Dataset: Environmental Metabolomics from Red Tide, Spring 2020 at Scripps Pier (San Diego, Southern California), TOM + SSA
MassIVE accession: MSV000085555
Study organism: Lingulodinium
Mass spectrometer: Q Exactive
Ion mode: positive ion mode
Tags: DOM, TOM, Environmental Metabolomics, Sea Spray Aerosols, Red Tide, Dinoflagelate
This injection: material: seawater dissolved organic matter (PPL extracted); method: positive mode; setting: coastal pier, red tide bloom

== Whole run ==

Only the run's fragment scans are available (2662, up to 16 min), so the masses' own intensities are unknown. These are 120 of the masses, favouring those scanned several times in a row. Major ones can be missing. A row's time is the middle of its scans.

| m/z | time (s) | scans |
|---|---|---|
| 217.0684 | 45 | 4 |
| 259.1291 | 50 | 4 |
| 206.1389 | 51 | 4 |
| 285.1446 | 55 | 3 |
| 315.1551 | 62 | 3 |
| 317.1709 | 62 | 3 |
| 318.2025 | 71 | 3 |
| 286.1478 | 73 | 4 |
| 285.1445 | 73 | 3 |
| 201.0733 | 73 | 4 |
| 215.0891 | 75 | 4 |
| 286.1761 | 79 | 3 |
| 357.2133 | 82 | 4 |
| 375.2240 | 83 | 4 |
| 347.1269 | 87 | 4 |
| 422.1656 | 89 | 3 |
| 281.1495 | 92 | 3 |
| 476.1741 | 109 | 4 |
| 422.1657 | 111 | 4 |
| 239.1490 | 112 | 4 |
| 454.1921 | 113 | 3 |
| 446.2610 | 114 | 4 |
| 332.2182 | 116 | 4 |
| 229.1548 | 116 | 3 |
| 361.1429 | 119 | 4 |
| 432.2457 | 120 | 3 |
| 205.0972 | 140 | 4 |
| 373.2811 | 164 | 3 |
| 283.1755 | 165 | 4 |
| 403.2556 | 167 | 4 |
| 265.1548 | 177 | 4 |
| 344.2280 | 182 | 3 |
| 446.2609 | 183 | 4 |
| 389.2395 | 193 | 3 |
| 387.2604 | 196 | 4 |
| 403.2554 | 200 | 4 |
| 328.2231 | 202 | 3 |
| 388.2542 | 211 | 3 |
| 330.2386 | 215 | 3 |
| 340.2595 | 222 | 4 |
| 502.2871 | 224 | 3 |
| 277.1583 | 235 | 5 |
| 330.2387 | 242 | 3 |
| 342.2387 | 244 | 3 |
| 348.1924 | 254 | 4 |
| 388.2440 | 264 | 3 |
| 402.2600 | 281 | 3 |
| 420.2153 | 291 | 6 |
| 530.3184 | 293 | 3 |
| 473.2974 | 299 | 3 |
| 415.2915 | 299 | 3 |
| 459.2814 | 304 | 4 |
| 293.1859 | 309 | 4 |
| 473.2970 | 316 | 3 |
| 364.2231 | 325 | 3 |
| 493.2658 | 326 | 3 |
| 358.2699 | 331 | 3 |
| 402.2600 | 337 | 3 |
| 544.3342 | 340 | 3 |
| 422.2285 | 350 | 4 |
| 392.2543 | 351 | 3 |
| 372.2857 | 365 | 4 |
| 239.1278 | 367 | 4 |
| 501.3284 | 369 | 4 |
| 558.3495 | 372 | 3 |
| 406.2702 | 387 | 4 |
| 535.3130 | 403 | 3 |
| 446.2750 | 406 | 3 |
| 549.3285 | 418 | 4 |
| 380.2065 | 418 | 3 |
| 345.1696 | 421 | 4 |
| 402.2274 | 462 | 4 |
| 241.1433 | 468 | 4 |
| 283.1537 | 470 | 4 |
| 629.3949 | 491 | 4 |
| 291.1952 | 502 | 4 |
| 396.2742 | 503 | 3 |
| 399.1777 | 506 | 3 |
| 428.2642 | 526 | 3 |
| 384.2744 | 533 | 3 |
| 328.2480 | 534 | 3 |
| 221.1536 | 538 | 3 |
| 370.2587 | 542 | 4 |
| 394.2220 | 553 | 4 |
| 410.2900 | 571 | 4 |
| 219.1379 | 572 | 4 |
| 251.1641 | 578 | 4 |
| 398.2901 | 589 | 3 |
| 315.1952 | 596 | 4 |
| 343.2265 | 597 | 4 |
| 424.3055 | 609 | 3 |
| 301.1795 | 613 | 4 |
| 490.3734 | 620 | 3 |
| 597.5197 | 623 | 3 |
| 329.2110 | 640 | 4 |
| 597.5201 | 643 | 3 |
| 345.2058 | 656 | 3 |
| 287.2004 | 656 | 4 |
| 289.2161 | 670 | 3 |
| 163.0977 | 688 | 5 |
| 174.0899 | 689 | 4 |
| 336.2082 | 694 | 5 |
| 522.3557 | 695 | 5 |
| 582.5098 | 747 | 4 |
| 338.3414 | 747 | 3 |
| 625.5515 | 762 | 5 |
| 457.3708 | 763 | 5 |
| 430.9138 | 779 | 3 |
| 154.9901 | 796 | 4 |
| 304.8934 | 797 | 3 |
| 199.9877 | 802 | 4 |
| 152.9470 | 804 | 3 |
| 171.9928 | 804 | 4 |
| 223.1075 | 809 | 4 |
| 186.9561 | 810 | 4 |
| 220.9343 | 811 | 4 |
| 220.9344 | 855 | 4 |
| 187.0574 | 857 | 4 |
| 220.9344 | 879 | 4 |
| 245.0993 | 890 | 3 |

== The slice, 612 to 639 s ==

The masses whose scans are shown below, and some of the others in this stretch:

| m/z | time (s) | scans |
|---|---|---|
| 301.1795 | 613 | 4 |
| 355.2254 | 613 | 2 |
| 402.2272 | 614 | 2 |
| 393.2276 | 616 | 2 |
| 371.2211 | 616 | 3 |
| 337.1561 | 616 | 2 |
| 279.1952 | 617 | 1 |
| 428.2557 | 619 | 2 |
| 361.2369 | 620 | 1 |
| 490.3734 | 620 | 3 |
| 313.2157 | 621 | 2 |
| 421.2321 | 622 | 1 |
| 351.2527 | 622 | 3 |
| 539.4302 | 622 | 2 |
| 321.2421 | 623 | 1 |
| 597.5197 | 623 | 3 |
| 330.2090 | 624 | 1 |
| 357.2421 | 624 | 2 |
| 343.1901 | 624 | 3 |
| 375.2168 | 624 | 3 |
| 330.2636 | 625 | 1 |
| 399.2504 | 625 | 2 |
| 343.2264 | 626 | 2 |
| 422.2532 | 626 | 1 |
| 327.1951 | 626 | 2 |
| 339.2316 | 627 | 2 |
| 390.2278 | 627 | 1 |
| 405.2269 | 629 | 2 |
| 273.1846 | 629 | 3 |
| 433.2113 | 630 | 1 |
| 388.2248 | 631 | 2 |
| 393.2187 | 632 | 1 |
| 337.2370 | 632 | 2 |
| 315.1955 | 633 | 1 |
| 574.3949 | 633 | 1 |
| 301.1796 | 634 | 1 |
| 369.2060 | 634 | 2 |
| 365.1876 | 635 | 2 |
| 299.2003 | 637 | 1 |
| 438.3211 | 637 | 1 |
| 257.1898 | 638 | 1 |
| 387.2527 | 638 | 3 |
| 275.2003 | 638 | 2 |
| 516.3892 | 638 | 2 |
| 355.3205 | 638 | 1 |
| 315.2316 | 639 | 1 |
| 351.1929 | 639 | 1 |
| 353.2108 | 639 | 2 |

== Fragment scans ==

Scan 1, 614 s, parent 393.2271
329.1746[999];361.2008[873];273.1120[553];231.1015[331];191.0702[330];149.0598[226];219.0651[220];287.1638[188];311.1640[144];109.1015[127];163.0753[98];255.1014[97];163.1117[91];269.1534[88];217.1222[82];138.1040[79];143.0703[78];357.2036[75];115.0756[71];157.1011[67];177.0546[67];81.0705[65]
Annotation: Likely formula C22H32O6 ([M+H]+, ion C22H33O6+).
Assigned peaks: 81.0705 C6H9+ | 109.1015 C8H13+ | 115.0756 C6H11O2+ | 143.0703 C7H11O3+ | 149.0598 C9H9O2+ | 157.1011 C12H13+ | 163.0753 C10H11O2+ | 163.1117 C11H15O+ | 177.0546 C10H9O3+ | 191.0702 C11H11O3+ | 217.1222 C14H17O2+ | 219.0651 C12H11O4+ | 231.1015 C14H15O3+ | 287.1638 C18H23O3+ | 311.1640 C20H23O3+ | 329.1746 C20H25O4+ | 361.2008 C21H29O5+ loss of CH4O

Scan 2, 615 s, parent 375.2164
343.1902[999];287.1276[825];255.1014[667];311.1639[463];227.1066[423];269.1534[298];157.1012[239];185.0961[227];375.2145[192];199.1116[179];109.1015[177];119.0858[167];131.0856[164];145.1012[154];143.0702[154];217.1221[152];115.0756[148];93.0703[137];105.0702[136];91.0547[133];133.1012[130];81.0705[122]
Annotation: Likely formula C22H30O5 ([M+H]+, ion C22H31O5+).
Assigned peaks: 81.0705 C6H9+ | 91.0547 C7H7+ | 93.0703 C7H9+ | 105.0702 C8H9+ | 109.1015 C8H13+ | 115.0756 C6H11O2+ | 119.0858 C9H11+ | 131.0856 C10H11+ | 133.1012 C10H13+ | 143.0702 C7H11O3+ | 145.1012 C11H13+ | 157.1012 C12H13+ | 185.0961 C13H13O+ | 199.1116 C14H15O+ | 217.1221 C14H17O2+ | 227.1066 C15H15O2+ | 269.1534 C18H21O2+ | 287.1276 C17H19O4+ loss of C5H12O | 311.1639 C20H23O3+ | 343.1902 C21H27O4+ loss of CH4O | 375.2145 precursor

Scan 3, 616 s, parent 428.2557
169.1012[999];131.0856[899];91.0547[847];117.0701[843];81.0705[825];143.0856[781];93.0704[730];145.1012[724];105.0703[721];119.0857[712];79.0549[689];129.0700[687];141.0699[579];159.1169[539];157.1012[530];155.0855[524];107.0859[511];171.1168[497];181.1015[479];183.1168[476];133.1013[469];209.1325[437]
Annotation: Best ion formula, uncertain: C23H39ClNO4+. Another ion of the same compound would help confirm this.
Assigned peaks: 79.0549 C6H7+ | 81.0705 C6H9+ | 91.0547 C7H7+ | 93.0704 C7H9+ | 105.0703 C8H9+ | 107.0859 C8H11+ | 117.0701 C9H9+ | 119.0857 C9H11+ | 129.0700 C10H9+ | 131.0856 C10H11+ | 133.1013 C10H13+ | 141.0699 C11H9+ | 143.0856 C11H11+ | 145.1012 C11H13+ | 155.0855 C12H11+ | 157.1012 C12H13+ | 159.1169 C12H15+ | 169.1012 C13H13+ | 171.1168 C13H15+ | 181.1015 C14H13+ | 183.1168 C14H15+ | 209.1325 C16H17+

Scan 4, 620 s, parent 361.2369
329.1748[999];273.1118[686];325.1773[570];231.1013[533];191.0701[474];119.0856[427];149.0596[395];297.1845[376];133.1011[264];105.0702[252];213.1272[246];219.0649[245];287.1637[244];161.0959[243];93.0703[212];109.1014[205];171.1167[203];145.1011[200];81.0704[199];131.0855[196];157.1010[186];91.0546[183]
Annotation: Ion formula C22H33O4+; adduct and structure open.
Assigned peaks: 81.0704 C6H9+ | 91.0546 C7H7+ | 93.0703 C7H9+ | 105.0702 C8H9+ | 109.1014 C8H13+ | 119.0856 C9H11+ | 131.0855 C10H11+ | 133.1011 C10H13+ | 145.1011 C11H13+ | 149.0596 C9H9O2+ | 157.1010 C12H13+ | 161.0959 C11H13O+ | 171.1167 C13H15+ | 191.0701 C11H11O3+ | 213.1272 C15H17O+ | 219.0649 C12H11O4+ | 231.1013 C14H15O3+ | 287.1637 C18H23O3+ loss of C4H10O | 297.1845 C20H25O2+

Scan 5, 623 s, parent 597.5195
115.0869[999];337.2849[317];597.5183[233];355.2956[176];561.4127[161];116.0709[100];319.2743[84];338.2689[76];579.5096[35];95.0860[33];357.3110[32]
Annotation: Likely formula C35H68N2O5 ([M+H]+, ion C35H69N2O5+). Class: Carboxylic acids and derivatives.
Possible structures for C35H68N2O5 [M+H]+ (probability): CCCCCCCCCCCCC(CC(=O)NC(CCCN)C(=O)O)OC(=O)CCCCCCCCCCCC(C)C (in silico) 7% | CC(C)CCCCCCCCCCCC(=O)OC(CCCCCCCCCC(C)C)CC(=O)NC(CCCN)C(=O)O (in silico) 5% | other 88%
Assigned peaks: 115.0869 C5H11N2O+ | 116.0709 C5H10NO2+ | 319.2743 C20H35N2O+ | 337.2849 C20H37N2O2+ | 338.2689 C20H36NO3+ | 355.2956 C20H39N2O3+ | 597.5183 precursor

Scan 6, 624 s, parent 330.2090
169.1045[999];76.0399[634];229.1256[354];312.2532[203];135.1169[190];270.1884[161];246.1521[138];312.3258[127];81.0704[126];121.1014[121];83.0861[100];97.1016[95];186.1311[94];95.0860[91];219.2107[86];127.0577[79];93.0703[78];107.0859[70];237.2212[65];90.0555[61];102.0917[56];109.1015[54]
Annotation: Likely formula C17H31NO3S ([M+H]+, ion C17H32NO3S+).
Assigned peaks: 76.0399 C2H6NO2+ | 81.0704 C6H9+ | 83.0861 C6H11+ | 90.0555 C3H8NO2+ | 93.0703 C7H9+ | 95.0860 C7H11+ | 97.1016 C7H13+ | 102.0917 C5H12NO+ | 107.0859 C8H11+ | 109.1015 C8H13+ | 121.1014 C9H13+ | 127.0577 C7H11S+ | 135.1169 C10H15+ | 169.1045 C10H17S+ | 186.1311 C10H20NS+ | 219.2107 C16H27+ | 229.1256 C12H21O2S+ | 237.2212 C16H29O+ loss of CH3NO2S | 246.1521 C12H24NO2S+ loss of C5H8O | 270.1884 C15H28NOS+ loss of C2H4O2

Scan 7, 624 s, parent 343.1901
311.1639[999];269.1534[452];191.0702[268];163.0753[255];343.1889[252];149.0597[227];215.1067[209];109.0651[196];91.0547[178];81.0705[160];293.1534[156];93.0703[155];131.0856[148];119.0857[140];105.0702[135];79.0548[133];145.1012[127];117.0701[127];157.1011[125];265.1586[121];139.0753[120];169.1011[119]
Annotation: Ion formula C21H27O4+; adduct and structure open.
Assigned peaks: 79.0548 C6H7+ | 81.0705 C6H9+ | 91.0547 C7H7+ | 93.0703 C7H9+ | 105.0702 C8H9+ | 109.0651 C7H9O+ | 117.0701 C9H9+ | 119.0857 C9H11+ | 131.0856 C10H11+ | 139.0753 C8H11O2+ | 145.1012 C11H13+ | 149.0597 C9H9O2+ | 157.1011 C12H13+ | 163.0753 C10H11O2+ | 169.1011 C13H13+ | 191.0702 C11H11O3+ | 215.1067 C14H15O2+ | 265.1586 C19H21O+ loss of C2H6O3 | 269.1534 C18H21O2+ loss of C3H6O2 | 293.1534 C20H21O2+ | 311.1639 C20H23O3+ loss of CH4O | 343.1889 precursor

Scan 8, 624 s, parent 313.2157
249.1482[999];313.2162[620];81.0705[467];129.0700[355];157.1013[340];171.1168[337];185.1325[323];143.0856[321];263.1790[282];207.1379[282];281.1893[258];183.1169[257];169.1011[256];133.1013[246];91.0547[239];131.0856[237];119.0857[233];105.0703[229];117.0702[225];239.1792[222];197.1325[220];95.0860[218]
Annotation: Ion formula C21H29O2+; adduct and structure open.
Assigned peaks: 81.0705 C6H9+ | 91.0547 C7H7+ | 95.0860 C7H11+ | 105.0703 C8H9+ | 117.0702 C9H9+ | 119.0857 C9H11+ | 129.0700 C10H9+ | 131.0856 C10H11+ | 133.1013 C10H13+ | 143.0856 C11H11+ | 157.1013 C12H13+ | 169.1011 C13H13+ | 171.1168 C13H15+ | 183.1169 C14H15+ | 185.1325 C14H17+ | 197.1325 C15H17+ | 207.1379 C13H19O2+ | 239.1792 C18H23+ loss of C3H6O2 | 263.1790 C20H23+ | 281.1893 C20H25O+ loss of CH4O | 313.2162 precursor

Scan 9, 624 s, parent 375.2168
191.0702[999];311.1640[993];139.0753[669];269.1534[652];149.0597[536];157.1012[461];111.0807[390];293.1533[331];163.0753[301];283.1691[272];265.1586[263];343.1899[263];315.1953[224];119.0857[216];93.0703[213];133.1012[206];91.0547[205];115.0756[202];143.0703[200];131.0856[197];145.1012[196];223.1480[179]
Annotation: Ion formula C22H31O5+; adduct and structure open.
Assigned peaks: 91.0547 C7H7+ | 93.0703 C7H9+ | 111.0807 C7H11O+ | 115.0756 C6H11O2+ | 119.0857 C9H11+ | 131.0856 C10H11+ | 133.1012 C10H13+ | 139.0753 C8H11O2+ | 143.0703 C7H11O3+ | 145.1012 C11H13+ | 149.0597 C9H9O2+ | 157.1012 C12H13+ | 163.0753 C10H11O2+ | 191.0702 C11H11O3+ | 223.1480 C17H19+ | 265.1586 C19H21O+ | 269.1534 C18H21O2+ | 283.1691 C19H23O2+ loss of C3H8O3 | 293.1533 C20H21O2+ | 311.1640 C20H23O3+ | 315.1953 C20H27O3+ loss of C2H4O2 | 343.1899 C21H27O4+ loss of CH4O

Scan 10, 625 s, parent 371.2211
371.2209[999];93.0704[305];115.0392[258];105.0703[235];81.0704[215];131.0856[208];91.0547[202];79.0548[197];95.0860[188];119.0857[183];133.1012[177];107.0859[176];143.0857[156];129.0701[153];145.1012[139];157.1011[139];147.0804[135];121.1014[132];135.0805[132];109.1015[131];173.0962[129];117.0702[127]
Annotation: Level 3: related to the [M+H]+ ion of Bufarenogin, CC12CCC(O)CC1CCC1C2C(=O)C(O)C2(C)C(c3ccc(=O)oc3)CCC12O, with -CH2O2 (-46.0055 Da). That gives C23H30O4 ([M+H]+). Treat the relationship as a lead only.
Assigned peaks: 79.0548 C6H7+ | 81.0704 C6H9+ | 91.0547 C7H7+ | 93.0704 C7H9+ | 95.0860 C7H11+ | 105.0703 C8H9+ | 107.0859 C8H11+ | 109.1015 C8H13+ | 117.0702 C9H9+ | 119.0857 C9H11+ | 121.1014 C9H13+ | 129.0701 C10H9+ | 131.0856 C10H11+ | 133.1012 C10H13+ | 143.0857 C11H11+ | 145.1012 C11H13+ | 147.0804 C10H11O+ | 157.1011 C12H13+ | 173.0962 C12H13O+ | 371.2209 precursor

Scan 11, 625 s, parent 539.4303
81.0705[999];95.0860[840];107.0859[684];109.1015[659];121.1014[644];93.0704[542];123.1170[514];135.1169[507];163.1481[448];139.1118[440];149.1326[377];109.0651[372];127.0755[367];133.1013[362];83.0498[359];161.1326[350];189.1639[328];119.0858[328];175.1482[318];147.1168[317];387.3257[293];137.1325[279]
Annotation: Level 4: C32H58O6 | [M+H]+.
Assigned peaks: 81.0705 C6H9+ | 83.0498 C5H7O+ | 93.0704 C7H9+ | 95.0860 C7H11+ | 107.0859 C8H11+ | 109.0651 C7H9O+ | 109.1015 C8H13+ | 119.0858 C9H11+ | 121.1014 C9H13+ | 123.1170 C9H15+ | 127.0755 C7H11O2+ | 133.1013 C10H13+ | 135.1169 C10H15+ | 137.1325 C10H17+ | 139.1118 C9H15O+ | 147.1168 C11H15+ | 149.1326 C11H17+ | 161.1326 C12H17+ | 163.1481 C12H19+ | 175.1482 C13H19+ | 189.1639 C14H21+

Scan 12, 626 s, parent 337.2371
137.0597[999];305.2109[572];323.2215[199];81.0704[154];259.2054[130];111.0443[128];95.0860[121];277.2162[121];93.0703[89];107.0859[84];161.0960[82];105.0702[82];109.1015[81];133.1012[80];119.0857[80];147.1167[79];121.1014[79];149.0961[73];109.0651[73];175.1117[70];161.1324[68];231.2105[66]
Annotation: Ion formula C20H33O4+; adduct and structure open.
Assigned peaks: 81.0704 C6H9+ | 93.0703 C7H9+ | 95.0860 C7H11+ | 105.0702 C8H9+ | 107.0859 C8H11+ | 109.0651 C7H9O+ | 109.1015 C8H13+ | 111.0443 C6H7O2+ | 119.0857 C9H11+ | 121.1014 C9H13+ | 133.1012 C10H13+ | 137.0597 C8H9O2+ | 147.1167 C11H15+ | 149.0961 C10H13O+ | 161.0960 C11H13O+ | 161.1324 C12H17+ | 175.1117 C12H15O+ | 231.2105 C17H27+ | 259.2054 C18H27O+ loss of C2H6O3 | 277.2162 C18H29O2+ loss of C2H4O2 | 305.2109 C19H29O3+ loss of CH4O | 323.2215 C19H31O4+ loss of CH2

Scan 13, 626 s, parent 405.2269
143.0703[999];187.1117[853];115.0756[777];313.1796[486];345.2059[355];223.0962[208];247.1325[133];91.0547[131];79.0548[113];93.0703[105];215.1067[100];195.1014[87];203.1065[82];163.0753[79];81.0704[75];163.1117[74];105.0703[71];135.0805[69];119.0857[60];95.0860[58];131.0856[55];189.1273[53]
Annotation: Likely formula C23H32O6 ([M+H]+, ion C23H33O6+).
Assigned peaks: 79.0548 C6H7+ | 81.0704 C6H9+ | 91.0547 C7H7+ | 93.0703 C7H9+ | 95.0860 C7H11+ | 105.0703 C8H9+ | 115.0756 C6H11O2+ | 119.0857 C9H11+ | 131.0856 C10H11+ | 135.0805 C9H11O+ | 143.0703 C7H11O3+ | 163.0753 C10H11O2+ | 163.1117 C11H15O+ | 187.1117 C13H15O+ | 189.1273 C13H17O+ | 195.1014 C11H15O3+ | 203.1065 C13H15O2+ | 215.1067 C14H15O2+ | 223.0962 C12H15O4+ | 247.1325 C15H19O3+ | 313.1796 C20H25O3+ loss of C3H8O3 | 345.2059 C21H29O4+ loss of C2H4O2

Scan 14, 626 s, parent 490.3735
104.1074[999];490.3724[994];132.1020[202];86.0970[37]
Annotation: Ion formula C26H52NO7+; adduct and structure open.
Assigned peaks: 104.1074 C5H14NO+ | 132.1020 C6H14NO2+ | 490.3724 precursor

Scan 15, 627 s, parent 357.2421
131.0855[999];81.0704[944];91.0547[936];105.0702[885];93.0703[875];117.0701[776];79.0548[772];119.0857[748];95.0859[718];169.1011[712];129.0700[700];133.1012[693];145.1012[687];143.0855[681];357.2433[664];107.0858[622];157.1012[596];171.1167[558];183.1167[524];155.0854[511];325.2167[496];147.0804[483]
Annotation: Ion formula C23H33O3+; adduct and structure open.
Assigned peaks: 79.0548 C6H7+ | 81.0704 C6H9+ | 91.0547 C7H7+ | 93.0703 C7H9+ | 95.0859 C7H11+ | 105.0702 C8H9+ | 107.0858 C8H11+ | 117.0701 C9H9+ | 119.0857 C9H11+ | 129.0700 C10H9+ | 131.0855 C10H11+ | 133.1012 C10H13+ | 143.0855 C11H11+ | 145.1012 C11H13+ | 147.0804 C10H11O+ | 155.0854 C12H11+ | 157.1012 C12H13+ | 169.1011 C13H13+ | 171.1167 C13H15+ | 183.1167 C14H15+ | 325.2167 C22H29O2+ loss of CH4O | 357.2433 precursor

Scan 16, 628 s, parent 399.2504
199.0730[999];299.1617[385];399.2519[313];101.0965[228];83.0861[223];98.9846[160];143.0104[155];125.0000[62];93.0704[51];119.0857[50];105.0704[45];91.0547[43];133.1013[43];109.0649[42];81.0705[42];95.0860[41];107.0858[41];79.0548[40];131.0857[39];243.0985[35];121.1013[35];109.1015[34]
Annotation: Level 3: C18H39O7P | [M+H]+ | Tri(butoxyethyl)phosphate or isomer | CCCCOCCOP(=O)(OCCOCCCC)OCCOCCCC. Belongs to Organic phosphoric acids and derivatives.
Assigned peaks: 83.0861 C6H11+ | 98.9846 H4O4P+ | 101.0965 C6H13O+ | 125.0000 C2H6O4P+ | 143.0104 C2H8O5P+ | 199.0730 C6H16O5P+ | 243.0985 C8H20O6P+ | 299.1617 C12H28O6P+ | 399.2519 precursor

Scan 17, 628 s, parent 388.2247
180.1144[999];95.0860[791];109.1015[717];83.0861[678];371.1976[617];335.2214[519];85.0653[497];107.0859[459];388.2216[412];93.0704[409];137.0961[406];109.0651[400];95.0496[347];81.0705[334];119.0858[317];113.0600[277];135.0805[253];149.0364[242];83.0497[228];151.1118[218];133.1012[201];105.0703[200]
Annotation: Precursor loses NH3 to 371.1976. Small ions: 151.1118 C10H15O+, 137.0961 C9H13O+, 135.0805 C9H11O+, 133.1012 C10H13+, 119.0858 C9H11+, 113.0600 C6H9O2+, 109.1015 C8H13+, 109.0651 C7H9O+, 107.0859 C8H11+, 105.0703 C8H9+, 95.0860 C7H11+, 95.0496 C6H7O+, 93.0704 C7H9+, 85.0653 C5H9O+, 83.0861 C6H11+, 83.0497 C5H7O+, 81.0705 C6H9+. Candidate ion formulas, none certain: C19H35NO5P+ 0.11. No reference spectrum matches.

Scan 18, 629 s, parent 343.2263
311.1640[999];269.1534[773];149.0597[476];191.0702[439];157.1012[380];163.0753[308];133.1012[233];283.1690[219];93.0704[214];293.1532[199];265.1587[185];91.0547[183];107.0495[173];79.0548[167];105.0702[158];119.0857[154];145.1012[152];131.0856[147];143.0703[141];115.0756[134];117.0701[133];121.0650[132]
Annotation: Ion formula C22H31O3+; adduct and structure open.
Assigned peaks: 79.0548 C6H7+ | 91.0547 C7H7+ | 93.0704 C7H9+ | 105.0702 C8H9+ | 107.0495 C7H7O+ | 115.0756 C6H11O2+ | 117.0701 C9H9+ | 119.0857 C9H11+ | 121.0650 C8H9O+ | 131.0856 C10H11+ | 133.1012 C10H13+ | 143.0703 C7H11O3+ | 145.1012 C11H13+ | 149.0597 C9H9O2+ | 157.1012 C12H13+ | 163.0753 C10H11O2+ | 191.0702 C11H11O3+ | 265.1587 C19H21O+ | 269.1534 C18H21O2+ loss of C4H10O | 283.1690 C19H23O2+ loss of C3H8O

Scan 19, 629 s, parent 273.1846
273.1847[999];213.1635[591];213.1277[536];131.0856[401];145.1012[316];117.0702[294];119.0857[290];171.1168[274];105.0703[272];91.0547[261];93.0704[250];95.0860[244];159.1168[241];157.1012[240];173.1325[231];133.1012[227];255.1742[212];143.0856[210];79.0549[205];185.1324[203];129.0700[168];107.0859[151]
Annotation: Ion formula C18H25O2+; adduct and structure open.
Assigned peaks: 79.0549 C6H7+ | 91.0547 C7H7+ | 93.0704 C7H9+ | 95.0860 C7H11+ | 105.0703 C8H9+ | 107.0859 C8H11+ | 117.0702 C9H9+ | 119.0857 C9H11+ | 129.0700 C10H9+ | 131.0856 C10H11+ | 133.1012 C10H13+ | 143.0856 C11H11+ | 145.1012 C11H13+ | 157.1012 C12H13+ | 159.1168 C12H15+ | 171.1168 C13H15+ | 173.1325 C13H17+ | 185.1324 C14H17+ loss of C4H8O2 | 213.1277 C15H17O+ loss of C3H8O | 213.1635 C16H21+ loss of C2H4O2 | 255.1742 C18H23O+ loss of H2O | 273.1847 precursor

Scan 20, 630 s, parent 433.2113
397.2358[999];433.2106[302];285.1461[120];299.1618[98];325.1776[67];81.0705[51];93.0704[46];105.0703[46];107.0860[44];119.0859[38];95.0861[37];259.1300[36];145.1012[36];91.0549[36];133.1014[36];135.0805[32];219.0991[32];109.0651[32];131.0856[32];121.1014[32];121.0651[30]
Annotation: Likely formula C23H35ClO4 ([M+Na]+, ion C23H35ClNaO4+).
Assigned peaks: 81.0705 C6H9+ | 93.0704 C7H9+ | 105.0703 C8H9+ | 107.0860 C8H11+ | 285.1461 C16H22NaO3+ | 299.1618 C17H24NaO3+ | 325.1776 C19H26NaO3+ | 397.2358 C23H34NaO4+ loss of HCl | 433.2106 precursor

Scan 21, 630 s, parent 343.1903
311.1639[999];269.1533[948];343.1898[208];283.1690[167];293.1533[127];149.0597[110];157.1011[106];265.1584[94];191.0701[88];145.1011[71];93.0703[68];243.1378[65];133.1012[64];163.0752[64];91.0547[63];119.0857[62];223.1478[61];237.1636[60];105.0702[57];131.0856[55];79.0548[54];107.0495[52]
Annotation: Ion formula C21H27O4+; adduct and structure open.
Assigned peaks: 79.0548 C6H7+ | 91.0547 C7H7+ | 93.0703 C7H9+ | 105.0702 C8H9+ | 107.0495 C7H7O+ | 119.0857 C9H11+ | 131.0856 C10H11+ | 133.1012 C10H13+ | 145.1011 C11H13+ | 149.0597 C9H9O2+ | 157.1011 C12H13+ | 163.0752 C10H11O2+ | 191.0701 C11H11O3+ | 223.1478 C17H19+ | 237.1636 C18H21+ | 243.1378 C16H19O2+ | 265.1584 C19H21O+ loss of C2H6O3 | 269.1533 C18H21O2+ loss of C3H6O2 | 283.1690 C19H23O2+ loss of C2H4O2 | 293.1533 C20H21O2+ | 311.1639 C20H23O3+ loss of CH4O | 343.1898 precursor

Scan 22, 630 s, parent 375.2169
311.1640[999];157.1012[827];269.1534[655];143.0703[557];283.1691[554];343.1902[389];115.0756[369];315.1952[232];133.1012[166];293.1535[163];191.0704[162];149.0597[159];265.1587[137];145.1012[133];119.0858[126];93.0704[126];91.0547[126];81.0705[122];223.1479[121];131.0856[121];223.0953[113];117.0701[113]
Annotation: Ion formula C22H31O5+; adduct and structure open.
Assigned peaks: 81.0705 C6H9+ | 91.0547 C7H7+ | 93.0704 C7H9+ | 115.0756 C6H11O2+ | 117.0701 C9H9+ | 119.0858 C9H11+ | 131.0856 C10H11+ | 133.1012 C10H13+ | 143.0703 C7H11O3+ | 145.1012 C11H13+ | 149.0597 C9H9O2+ | 157.1012 C12H13+ | 191.0704 C11H11O3+ | 223.1479 C17H19+ | 265.1587 C19H21O+ | 269.1534 C18H21O2+ | 283.1691 C19H23O2+ loss of C3H8O3 | 293.1535 C20H21O2+ | 311.1640 C20H23O3+ | 315.1952 C20H27O3+ loss of C2H4O2 | 343.1902 C21H27O4+ loss of CH4O

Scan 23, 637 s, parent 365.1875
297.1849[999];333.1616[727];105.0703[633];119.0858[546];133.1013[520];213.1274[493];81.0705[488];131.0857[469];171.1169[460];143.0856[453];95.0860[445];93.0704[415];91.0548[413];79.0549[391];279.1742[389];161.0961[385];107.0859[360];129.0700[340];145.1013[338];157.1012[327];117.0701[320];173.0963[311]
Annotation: Precursor loses CH4O to 333.1616. Candidate ion formulas, none certain: C20H30O4P+ 0.84; C21H30ClO3+ 0.10. If right, neutral C20H29O4P, [M+H]+. Under C20H30O4P+: assigned ions: 333.1616 C19H26O3P+, 279.1742 C20H23O+, 213.1274 C15H17O+, 173.0963 C12H13O+, 171.1169 C13H15+, 161.0961 C11H13O+, 157.1012 C12H13+, 145.1013 C11H13+, 143.0856 C11H11+, 133.1013 C10H13+, 131.0857 C10H11+, 129.0700 C10H9+, 119.0858 C9H11+, 117.0701 C9H9+, 107.0859 C8H11+, 105.0703 C8H9+, 95.0860 C7H11+, 93.0704 C7H9+, 91.0548 C7H7+, 81.0705 C6H9+, 79.0549 C6H7+. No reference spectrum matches.

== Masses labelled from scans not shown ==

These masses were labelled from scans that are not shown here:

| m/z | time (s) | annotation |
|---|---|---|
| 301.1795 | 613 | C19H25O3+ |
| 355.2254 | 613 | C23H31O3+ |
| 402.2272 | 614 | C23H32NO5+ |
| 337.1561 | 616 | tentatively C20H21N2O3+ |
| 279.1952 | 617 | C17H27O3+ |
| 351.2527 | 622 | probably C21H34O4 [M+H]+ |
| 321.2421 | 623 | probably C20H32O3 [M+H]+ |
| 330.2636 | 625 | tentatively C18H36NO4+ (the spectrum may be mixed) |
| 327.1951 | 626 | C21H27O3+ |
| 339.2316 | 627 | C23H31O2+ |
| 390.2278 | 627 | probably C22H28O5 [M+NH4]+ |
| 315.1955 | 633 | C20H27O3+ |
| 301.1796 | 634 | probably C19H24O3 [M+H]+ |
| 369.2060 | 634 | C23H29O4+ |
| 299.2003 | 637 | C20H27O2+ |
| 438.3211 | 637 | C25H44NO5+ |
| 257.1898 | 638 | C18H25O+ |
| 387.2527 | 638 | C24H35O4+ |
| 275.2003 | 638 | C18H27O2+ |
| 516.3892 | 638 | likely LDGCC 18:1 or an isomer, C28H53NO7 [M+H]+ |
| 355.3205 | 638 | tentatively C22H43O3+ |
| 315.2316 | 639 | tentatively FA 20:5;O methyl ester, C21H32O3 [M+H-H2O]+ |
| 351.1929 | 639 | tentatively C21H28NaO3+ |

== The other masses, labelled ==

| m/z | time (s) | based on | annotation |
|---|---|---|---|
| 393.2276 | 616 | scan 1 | probably C22H32O6 [M+H]+ |
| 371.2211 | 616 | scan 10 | probably C23H30O4 [M+H]+ |
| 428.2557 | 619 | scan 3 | tentatively C23H39ClNO4+ |
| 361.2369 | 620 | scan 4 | C22H33O4+ |
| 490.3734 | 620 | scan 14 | C26H52NO7+ |
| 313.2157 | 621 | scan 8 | C21H29O2+ |
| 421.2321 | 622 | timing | probably [M+Na]+ of the molecule that gives 399.2504 (tentatively Tri(butoxyethyl)phosphate or an isomer), usually a lab contaminant |
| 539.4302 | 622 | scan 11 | probably C32H58O6 [M+H]+ |
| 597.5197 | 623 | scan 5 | probably C35H68N2O5 [M+H]+ |
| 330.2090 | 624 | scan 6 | probably C17H31NO3S [M+H]+ |
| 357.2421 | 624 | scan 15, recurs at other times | C23H33O3+ (perhaps background, or a peak's tail) |
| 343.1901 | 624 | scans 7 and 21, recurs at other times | C21H27O4+ (perhaps background, or a peak's tail) |
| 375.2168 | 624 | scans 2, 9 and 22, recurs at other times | probably C22H30O5 [M+H]+ (perhaps background, or a peak's tail) |
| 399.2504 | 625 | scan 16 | tentatively Tri(butoxyethyl)phosphate or an isomer, C18H39O7P [M+H]+, usually a lab contaminant |
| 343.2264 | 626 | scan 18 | C22H31O3+ |
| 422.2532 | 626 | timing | probably [M+NH4]+ of the molecule that gives 405.2269 (C23H32O6) |
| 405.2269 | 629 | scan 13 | probably C23H32O6 [M+H]+ |
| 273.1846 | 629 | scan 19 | C18H25O2+ |
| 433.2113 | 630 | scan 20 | probably C23H35ClO4 [M+Na]+ |
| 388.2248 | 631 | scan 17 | unknown |
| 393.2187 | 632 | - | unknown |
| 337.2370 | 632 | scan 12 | C20H33O4+ |
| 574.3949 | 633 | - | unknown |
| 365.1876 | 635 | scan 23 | unknown |
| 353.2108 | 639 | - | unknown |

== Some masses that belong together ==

- At 625 s, 2 masses probably come from one molecule, tentatively Tri(butoxyethyl)phosphate or an isomer (C18H39O7P), usually a lab contaminant: 399.2504 [M+H]+ and 421.2321 [M+Na]+.
- At 629 s, 2 masses probably come from one molecule, C23H32O6: 405.2269 [M+H]+ and 422.2532 [M+NH4]+.